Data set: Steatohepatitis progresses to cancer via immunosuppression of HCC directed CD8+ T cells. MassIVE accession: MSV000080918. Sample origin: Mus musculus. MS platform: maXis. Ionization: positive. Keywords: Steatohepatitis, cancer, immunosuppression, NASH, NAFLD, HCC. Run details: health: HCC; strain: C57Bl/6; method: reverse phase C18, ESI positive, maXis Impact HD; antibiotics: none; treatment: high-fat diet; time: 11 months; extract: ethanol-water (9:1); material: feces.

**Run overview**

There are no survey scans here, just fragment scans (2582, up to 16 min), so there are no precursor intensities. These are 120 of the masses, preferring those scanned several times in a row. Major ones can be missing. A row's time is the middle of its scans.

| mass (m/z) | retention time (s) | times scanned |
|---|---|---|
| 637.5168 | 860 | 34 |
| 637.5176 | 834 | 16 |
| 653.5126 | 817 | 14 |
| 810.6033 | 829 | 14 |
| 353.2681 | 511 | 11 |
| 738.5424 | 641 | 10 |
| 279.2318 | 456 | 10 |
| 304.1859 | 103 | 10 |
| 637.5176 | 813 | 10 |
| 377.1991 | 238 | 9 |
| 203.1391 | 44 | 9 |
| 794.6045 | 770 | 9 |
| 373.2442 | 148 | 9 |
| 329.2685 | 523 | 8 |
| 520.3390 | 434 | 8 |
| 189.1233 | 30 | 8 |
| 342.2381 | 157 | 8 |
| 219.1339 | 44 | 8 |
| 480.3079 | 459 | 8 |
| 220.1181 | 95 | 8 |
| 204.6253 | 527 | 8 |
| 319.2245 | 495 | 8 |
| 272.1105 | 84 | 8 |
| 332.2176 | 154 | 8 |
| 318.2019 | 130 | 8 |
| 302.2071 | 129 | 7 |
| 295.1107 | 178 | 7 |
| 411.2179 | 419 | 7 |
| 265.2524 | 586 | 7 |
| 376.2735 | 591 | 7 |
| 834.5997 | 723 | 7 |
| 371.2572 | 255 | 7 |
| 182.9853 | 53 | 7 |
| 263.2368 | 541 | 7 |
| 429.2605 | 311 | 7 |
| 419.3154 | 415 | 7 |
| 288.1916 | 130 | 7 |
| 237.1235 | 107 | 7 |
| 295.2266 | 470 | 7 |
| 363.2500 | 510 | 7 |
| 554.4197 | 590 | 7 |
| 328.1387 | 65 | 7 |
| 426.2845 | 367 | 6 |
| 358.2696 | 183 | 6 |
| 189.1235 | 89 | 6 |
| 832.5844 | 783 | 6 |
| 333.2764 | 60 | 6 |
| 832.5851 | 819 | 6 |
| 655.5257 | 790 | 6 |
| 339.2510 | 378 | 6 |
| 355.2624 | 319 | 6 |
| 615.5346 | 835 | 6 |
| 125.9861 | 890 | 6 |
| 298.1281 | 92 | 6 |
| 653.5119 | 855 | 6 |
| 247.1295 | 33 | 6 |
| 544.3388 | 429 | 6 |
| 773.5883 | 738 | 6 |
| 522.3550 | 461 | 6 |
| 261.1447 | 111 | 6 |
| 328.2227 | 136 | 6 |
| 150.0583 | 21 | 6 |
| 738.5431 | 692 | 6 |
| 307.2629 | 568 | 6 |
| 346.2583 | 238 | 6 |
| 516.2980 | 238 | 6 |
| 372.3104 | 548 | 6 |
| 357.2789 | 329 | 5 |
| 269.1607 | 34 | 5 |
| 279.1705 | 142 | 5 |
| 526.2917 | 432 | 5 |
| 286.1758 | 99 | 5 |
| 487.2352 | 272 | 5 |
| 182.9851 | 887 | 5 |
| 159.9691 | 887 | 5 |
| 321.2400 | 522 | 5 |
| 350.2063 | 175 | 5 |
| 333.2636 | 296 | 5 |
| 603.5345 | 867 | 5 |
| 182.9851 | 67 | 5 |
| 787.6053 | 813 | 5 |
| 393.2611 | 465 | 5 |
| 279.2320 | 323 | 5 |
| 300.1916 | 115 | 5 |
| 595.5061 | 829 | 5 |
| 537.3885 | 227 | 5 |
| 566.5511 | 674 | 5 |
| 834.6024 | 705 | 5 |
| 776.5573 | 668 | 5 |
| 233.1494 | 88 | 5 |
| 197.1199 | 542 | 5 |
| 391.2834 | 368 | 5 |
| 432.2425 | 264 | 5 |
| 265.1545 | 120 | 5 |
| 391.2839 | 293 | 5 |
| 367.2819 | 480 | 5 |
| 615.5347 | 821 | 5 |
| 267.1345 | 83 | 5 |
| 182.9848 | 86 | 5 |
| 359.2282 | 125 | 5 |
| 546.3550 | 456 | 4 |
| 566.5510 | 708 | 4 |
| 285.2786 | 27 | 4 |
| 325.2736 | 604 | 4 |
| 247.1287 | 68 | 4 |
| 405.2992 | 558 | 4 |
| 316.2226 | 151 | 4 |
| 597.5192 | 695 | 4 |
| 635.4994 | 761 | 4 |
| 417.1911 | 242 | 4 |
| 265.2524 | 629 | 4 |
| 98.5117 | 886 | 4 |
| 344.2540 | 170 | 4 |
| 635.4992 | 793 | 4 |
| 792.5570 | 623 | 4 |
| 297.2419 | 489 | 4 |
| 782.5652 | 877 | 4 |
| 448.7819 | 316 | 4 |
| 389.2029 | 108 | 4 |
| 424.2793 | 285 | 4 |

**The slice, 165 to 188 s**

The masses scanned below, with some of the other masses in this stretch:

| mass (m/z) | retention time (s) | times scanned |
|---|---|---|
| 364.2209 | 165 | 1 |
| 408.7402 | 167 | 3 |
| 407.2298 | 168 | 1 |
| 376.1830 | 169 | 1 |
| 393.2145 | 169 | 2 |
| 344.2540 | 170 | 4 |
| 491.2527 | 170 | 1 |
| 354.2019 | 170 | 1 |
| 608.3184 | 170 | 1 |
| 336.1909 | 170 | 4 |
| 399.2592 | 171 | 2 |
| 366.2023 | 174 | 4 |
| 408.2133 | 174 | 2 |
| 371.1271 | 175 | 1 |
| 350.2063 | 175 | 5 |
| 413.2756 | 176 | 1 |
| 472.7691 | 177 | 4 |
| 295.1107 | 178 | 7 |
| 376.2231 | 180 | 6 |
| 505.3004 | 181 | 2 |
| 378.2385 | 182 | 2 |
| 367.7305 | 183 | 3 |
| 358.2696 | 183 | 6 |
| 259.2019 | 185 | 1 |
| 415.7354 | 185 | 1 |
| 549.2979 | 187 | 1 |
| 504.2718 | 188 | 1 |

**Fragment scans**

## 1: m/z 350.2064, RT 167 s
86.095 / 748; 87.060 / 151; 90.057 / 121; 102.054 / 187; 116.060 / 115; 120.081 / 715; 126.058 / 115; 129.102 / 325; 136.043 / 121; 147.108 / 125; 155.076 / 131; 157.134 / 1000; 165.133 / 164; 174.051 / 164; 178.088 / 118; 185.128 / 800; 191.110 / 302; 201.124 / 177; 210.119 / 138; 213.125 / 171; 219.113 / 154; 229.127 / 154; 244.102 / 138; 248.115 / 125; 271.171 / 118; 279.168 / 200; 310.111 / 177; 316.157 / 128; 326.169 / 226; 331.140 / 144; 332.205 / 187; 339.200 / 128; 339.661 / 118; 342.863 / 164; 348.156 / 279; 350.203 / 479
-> Best ion formula, uncertain: C18H28N3O4+.

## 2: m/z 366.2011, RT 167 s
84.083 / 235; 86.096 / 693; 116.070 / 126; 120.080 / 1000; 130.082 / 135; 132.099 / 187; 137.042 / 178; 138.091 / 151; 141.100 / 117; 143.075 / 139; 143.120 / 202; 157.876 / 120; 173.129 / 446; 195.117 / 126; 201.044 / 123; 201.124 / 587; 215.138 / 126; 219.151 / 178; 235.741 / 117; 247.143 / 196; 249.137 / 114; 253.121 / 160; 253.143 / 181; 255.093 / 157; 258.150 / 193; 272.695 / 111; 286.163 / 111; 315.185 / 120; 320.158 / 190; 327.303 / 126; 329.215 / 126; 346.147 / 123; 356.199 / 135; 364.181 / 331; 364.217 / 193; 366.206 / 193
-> Assigned product ions: 201.124 C9H17N2O3+, 173.129 C8H17N2O2+, 120.080 C8H10N+, 86.096 C5H12N+. Best ion formula, uncertain: C18H28N3O5+.

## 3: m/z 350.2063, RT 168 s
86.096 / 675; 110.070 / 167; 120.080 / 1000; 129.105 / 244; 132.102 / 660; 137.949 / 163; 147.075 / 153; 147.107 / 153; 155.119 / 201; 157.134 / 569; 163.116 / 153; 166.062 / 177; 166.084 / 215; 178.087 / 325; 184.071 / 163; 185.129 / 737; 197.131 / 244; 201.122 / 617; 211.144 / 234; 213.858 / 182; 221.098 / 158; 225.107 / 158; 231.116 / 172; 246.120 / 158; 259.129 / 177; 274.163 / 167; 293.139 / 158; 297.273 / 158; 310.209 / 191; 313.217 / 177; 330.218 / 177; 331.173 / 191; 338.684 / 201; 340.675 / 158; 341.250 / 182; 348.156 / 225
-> Low-mass fragments fit 157.134 C8H17N2O+, 132.102 C6H14NO2+, 120.080 C8H10N+.

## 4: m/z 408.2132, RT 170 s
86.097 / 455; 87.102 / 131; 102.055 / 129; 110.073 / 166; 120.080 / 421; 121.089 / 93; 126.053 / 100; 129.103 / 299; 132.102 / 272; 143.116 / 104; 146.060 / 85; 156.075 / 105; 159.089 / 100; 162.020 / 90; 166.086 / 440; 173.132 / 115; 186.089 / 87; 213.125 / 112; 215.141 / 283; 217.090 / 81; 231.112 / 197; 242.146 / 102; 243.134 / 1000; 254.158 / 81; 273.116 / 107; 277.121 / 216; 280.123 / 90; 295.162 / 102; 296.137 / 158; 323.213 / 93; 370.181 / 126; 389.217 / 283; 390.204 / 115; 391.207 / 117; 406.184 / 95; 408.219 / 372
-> Assigned product ions: 243.134 C11H19N2O4+, 166.086 C9H12NO2+, 132.102 C6H14NO2+, 129.103 C6H13N2O+, 120.080 C8H10N+, 86.097 C5H12N+. Best ion formula, uncertain: C20H30N3O6+. Confidence 0.59.
Chance of each structure for C20H29N3O6 [M+H]+: Glu-Ile-Phe, CCC(C)C(NC(=O)C(N)CCC(=O)O)C(=O)NC(Cc1ccccc1)C(=O)O 0.10; Ile-Glu-Phe, CCC(C)C(N)C(=O)NC(CCC(=O)O)C(=O)NC(Cc1ccccc1)C(=O)O 0.09; CCC(C)C(NC(=O)CCC(N)C(=O)O)C(=O)NC(Cc1ccccc1)C(=O)O 0.03; something else 0.78

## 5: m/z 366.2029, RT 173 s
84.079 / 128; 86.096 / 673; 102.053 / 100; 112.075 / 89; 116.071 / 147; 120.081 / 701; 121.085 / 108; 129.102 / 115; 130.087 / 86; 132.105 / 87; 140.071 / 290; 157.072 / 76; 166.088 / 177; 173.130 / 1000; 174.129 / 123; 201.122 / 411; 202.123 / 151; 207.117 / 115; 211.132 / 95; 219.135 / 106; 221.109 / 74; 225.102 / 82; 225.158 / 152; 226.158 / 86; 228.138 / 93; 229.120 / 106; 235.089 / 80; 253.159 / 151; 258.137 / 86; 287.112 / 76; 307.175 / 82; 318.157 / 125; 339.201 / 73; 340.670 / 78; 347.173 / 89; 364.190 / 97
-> Best ion formula, uncertain: C18H28N3O5+. Confidence 0.65.
Chance of each structure for C18H27N3O5 [M+H]+: Ser-Leu-Phe, CC(C)CC(NC(=O)C(N)CO)C(=O)NC(Cc1ccccc1)C(=O)O 0.21; Leu-Ser-Phe, CC(C)CC(N)C(=O)NC(CO)C(=O)NC(Cc1ccccc1)C(=O)O 0.18; Ser-Ile-Phe, CCC(C)C(NC(=O)C(N)CO)C(=O)NC(Cc1ccccc1)C(=O)O 0.06; CC(C)CC(NC(=O)C(O)CN)C(=O)NC(Cc1ccccc1)C(=O)O 0.03; something else 0.52

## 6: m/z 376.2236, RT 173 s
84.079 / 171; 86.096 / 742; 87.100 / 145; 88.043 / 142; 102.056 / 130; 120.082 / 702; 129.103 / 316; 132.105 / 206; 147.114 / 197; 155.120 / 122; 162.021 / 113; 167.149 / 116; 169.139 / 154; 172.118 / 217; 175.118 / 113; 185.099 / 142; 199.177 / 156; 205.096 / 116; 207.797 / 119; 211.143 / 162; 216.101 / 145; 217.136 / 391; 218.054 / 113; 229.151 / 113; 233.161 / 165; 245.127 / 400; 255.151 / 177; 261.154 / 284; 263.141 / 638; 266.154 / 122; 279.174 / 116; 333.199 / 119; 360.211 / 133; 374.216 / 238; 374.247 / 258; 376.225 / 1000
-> Best ion formula, uncertain: C20H30N3O4+. This scan alone may not settle the call.

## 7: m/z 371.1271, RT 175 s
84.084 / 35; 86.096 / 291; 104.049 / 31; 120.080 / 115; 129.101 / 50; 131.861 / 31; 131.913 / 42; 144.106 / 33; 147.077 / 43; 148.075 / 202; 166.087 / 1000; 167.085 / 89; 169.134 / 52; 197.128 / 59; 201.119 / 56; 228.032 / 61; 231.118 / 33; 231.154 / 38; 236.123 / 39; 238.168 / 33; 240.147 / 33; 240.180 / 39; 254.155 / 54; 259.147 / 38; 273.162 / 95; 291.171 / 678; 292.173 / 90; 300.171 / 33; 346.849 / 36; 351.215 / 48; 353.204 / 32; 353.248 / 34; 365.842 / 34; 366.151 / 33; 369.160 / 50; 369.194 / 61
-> Mass differences fit SO3 to 291.171. Low-mass fragments fit 169.134 C9H17N2O+, 166.087 C9H12NO2+, 86.096 C5H12N+.

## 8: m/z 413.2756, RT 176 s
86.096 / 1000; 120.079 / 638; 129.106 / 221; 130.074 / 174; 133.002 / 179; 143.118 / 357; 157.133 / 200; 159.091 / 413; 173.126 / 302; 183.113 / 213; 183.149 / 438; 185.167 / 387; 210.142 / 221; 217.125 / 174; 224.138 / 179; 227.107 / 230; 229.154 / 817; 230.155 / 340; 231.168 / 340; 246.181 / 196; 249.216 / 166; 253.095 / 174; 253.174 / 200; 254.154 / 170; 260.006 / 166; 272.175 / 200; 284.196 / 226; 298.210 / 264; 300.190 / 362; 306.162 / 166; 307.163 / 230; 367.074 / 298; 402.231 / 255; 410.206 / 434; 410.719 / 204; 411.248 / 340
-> Low-mass fragments fit 143.118 C7H15N2O+, 86.096 C5H12N+.

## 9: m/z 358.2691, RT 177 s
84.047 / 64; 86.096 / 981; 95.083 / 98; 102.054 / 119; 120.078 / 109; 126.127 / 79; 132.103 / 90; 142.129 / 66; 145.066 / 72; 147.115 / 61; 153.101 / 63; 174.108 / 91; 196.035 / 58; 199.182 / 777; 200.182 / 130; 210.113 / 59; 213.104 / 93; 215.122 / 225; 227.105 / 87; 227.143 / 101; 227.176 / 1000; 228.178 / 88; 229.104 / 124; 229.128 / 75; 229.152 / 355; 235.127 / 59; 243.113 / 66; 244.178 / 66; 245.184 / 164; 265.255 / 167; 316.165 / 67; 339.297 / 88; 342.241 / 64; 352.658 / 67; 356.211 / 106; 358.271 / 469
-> Best ion formula, uncertain: C18H36N3O4+. Confidence 0.66.
Chance of each structure for C18H35N3O4 [M+H]+: Leu-leu-leu, CC(C)CC(N)C(=O)NC(CC(C)C)C(=O)NC(CC(C)C)C(=O)O 0.15; Ile-Ile-Ile, CCC(C)C(N)C(=O)NC(C(=O)NC(C(=O)O)C(C)CC)C(C)CC 0.08; Leu-Ile-Ile, CCC(C)C(NC(=O)C(NC(=O)C(N)CC(C)C)C(C)CC)C(=O)O 0.06; Leu-Leu-Ile, CCC(C)C(NC(=O)C(CC(C)C)NC(=O)C(N)CC(C)C)C(=O)O 0.05; Ile-Ile-Leu, CCC(C)C(N)C(=O)NC(C(=O)NC(CC(C)C)C(=O)O)C(C)CC 0.04; something else 0.62

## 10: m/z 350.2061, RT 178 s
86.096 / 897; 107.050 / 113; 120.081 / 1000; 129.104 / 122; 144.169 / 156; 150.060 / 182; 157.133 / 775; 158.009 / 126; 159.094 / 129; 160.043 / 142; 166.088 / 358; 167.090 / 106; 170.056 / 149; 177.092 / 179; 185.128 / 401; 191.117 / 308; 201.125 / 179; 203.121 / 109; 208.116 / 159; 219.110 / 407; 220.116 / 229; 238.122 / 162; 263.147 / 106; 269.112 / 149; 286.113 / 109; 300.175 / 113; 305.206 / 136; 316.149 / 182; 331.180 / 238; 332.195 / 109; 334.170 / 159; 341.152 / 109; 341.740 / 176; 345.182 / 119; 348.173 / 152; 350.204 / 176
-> Composition C18H28N3O4+; not identified further. This scan alone may not settle the call.

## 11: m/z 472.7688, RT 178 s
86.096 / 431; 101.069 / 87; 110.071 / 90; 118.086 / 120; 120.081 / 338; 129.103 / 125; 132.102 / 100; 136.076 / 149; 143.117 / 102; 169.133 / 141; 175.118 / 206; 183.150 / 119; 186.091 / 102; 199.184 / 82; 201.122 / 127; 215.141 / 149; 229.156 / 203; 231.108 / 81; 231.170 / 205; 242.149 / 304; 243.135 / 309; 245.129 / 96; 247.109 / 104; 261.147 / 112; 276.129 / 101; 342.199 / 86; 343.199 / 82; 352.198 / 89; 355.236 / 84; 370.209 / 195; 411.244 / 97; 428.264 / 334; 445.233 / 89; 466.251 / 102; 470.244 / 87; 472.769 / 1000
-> Low-mass fragments fit 136.076 C8H10NO+, 129.103 C6H13N2O+, 120.081 C8H10N+, 118.086 C5H12NO2+, 86.096 C5H12N+.

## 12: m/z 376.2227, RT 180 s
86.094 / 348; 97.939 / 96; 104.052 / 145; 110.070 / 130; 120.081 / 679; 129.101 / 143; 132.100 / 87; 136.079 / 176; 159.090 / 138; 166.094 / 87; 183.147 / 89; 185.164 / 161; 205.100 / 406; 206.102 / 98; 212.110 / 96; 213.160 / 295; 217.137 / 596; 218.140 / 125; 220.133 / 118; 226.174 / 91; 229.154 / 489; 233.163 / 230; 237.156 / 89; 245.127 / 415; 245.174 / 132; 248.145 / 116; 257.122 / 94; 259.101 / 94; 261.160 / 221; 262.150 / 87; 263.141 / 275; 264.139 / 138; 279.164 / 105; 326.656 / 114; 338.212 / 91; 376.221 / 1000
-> Composition C20H30N3O4+; not identified further. This scan alone may not settle the call.

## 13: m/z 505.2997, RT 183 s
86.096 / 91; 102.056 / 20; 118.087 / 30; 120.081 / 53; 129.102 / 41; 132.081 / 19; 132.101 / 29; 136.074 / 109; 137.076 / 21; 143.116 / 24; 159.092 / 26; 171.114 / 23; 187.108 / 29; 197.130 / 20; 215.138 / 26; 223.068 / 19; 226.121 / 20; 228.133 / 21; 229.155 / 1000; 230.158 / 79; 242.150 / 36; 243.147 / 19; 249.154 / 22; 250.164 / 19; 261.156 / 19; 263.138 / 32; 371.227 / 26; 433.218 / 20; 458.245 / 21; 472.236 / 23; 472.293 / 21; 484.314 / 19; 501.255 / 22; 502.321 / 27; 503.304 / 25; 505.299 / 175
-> Fragment formulas: 229.155 C11H21N2O3+, 86.096 C5H12N+. Tentatively CCC(C)C(NC(=O)C1CCCN1C(=O)C(NC(=O)C(N)Cc1ccc(O)cc1)C(C)CC)C(=O)O or a related isomer (C26H40N4O6, [M+H]+). Confidence 0.52.
Chance of each structure for C26H40N4O6 [M+H]+: CCC(C)C(NC(=O)C1CCCN1C(=O)C(NC(=O)C(N)Cc1ccc(O)cc1)C(C)CC)C(=O)O 0.38; CCC(C)C(NC(=O)C1CCCN1C(=O)C(CC(C)C)NC(=O)C(N)Cc1ccc(O)cc1)C(=O)O (in silico) 0.03; CCC(C)C(NC(=O)C(N)Cc1ccc(O)cc1)C(=O)N1CCCC1C(=O)NC(CC(C)C)C(=O)O (in silico) 0.03; something else 0.56

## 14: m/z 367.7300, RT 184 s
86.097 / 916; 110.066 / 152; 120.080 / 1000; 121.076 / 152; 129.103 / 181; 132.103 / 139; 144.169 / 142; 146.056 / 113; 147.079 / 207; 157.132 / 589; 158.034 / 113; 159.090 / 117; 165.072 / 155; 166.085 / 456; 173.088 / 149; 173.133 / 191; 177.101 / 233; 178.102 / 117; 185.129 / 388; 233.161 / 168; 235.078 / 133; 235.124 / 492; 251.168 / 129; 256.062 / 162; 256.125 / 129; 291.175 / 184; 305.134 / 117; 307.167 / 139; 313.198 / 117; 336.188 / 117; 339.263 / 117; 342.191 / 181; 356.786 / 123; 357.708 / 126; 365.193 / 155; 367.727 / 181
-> Low-mass fragments fit 121.076 C7H9N2+, 86.097 C5H12N+.

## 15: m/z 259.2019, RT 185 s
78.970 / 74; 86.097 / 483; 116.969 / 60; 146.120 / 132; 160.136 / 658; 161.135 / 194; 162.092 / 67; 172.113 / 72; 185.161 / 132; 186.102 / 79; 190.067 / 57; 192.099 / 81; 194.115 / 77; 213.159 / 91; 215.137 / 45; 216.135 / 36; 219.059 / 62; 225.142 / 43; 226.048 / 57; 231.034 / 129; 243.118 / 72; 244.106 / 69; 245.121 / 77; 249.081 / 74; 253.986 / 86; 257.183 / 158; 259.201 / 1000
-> Best ion formula, uncertain: C13H27N2O3+.

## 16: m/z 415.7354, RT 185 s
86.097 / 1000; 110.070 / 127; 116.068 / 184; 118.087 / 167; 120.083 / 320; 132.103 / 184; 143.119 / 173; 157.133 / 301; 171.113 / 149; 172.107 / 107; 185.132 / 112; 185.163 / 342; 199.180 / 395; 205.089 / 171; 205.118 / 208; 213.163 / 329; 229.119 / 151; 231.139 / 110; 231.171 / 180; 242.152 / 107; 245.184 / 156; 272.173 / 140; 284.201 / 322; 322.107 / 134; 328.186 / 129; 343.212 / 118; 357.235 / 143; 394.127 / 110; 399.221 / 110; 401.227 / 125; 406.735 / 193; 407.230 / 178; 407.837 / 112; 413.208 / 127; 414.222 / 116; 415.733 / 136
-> Low-mass fragments fit 118.087 C5H12NO2+, 86.097 C5H12N+.

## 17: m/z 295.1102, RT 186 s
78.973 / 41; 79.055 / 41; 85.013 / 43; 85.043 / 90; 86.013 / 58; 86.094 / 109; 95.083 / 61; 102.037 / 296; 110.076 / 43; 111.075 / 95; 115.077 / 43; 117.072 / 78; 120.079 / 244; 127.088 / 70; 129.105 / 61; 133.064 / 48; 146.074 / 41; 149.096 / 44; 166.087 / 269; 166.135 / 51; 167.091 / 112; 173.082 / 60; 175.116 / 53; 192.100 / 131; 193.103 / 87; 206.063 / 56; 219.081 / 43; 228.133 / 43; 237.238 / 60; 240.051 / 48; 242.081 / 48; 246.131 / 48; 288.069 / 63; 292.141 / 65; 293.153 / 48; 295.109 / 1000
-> Low-mass fragments fit 166.087 C9H12NO2+, 149.096 C10H13O+.

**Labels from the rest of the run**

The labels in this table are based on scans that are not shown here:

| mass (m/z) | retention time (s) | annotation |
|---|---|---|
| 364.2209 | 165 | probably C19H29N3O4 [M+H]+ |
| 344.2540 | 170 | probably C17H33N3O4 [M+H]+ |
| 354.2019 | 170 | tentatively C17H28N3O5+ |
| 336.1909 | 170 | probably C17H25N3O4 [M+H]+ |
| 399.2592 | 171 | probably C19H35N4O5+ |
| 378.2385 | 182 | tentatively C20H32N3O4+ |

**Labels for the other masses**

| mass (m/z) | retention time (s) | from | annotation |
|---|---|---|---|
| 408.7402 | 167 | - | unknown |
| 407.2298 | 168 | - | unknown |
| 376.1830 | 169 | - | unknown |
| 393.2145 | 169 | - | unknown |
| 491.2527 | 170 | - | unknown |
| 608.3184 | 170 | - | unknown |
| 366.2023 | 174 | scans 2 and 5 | tentatively C18H28N3O5+ |
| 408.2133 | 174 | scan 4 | tentatively C20H30N3O6+ |
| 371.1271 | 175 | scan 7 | unknown |
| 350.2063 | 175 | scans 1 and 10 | tentatively C18H28N3O4+ |
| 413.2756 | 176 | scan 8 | unknown |
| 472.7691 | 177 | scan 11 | unknown |
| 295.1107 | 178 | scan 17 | unknown |
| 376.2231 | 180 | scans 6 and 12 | tentatively C20H30N3O4+ |
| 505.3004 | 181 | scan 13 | tentatively CCC(C)C(NC(=O)C1CCCN1C(=O)C(NC(=O)C(N)Cc1ccc(O)cc1)C(C)CC)C(=O)O or an isomer, C26H40N4O6 [M+H]+ |
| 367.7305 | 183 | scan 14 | unknown |
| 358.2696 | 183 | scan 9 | tentatively C18H36N3O4+ |
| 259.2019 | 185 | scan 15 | tentatively C13H27N2O3+ |
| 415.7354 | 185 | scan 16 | unknown |
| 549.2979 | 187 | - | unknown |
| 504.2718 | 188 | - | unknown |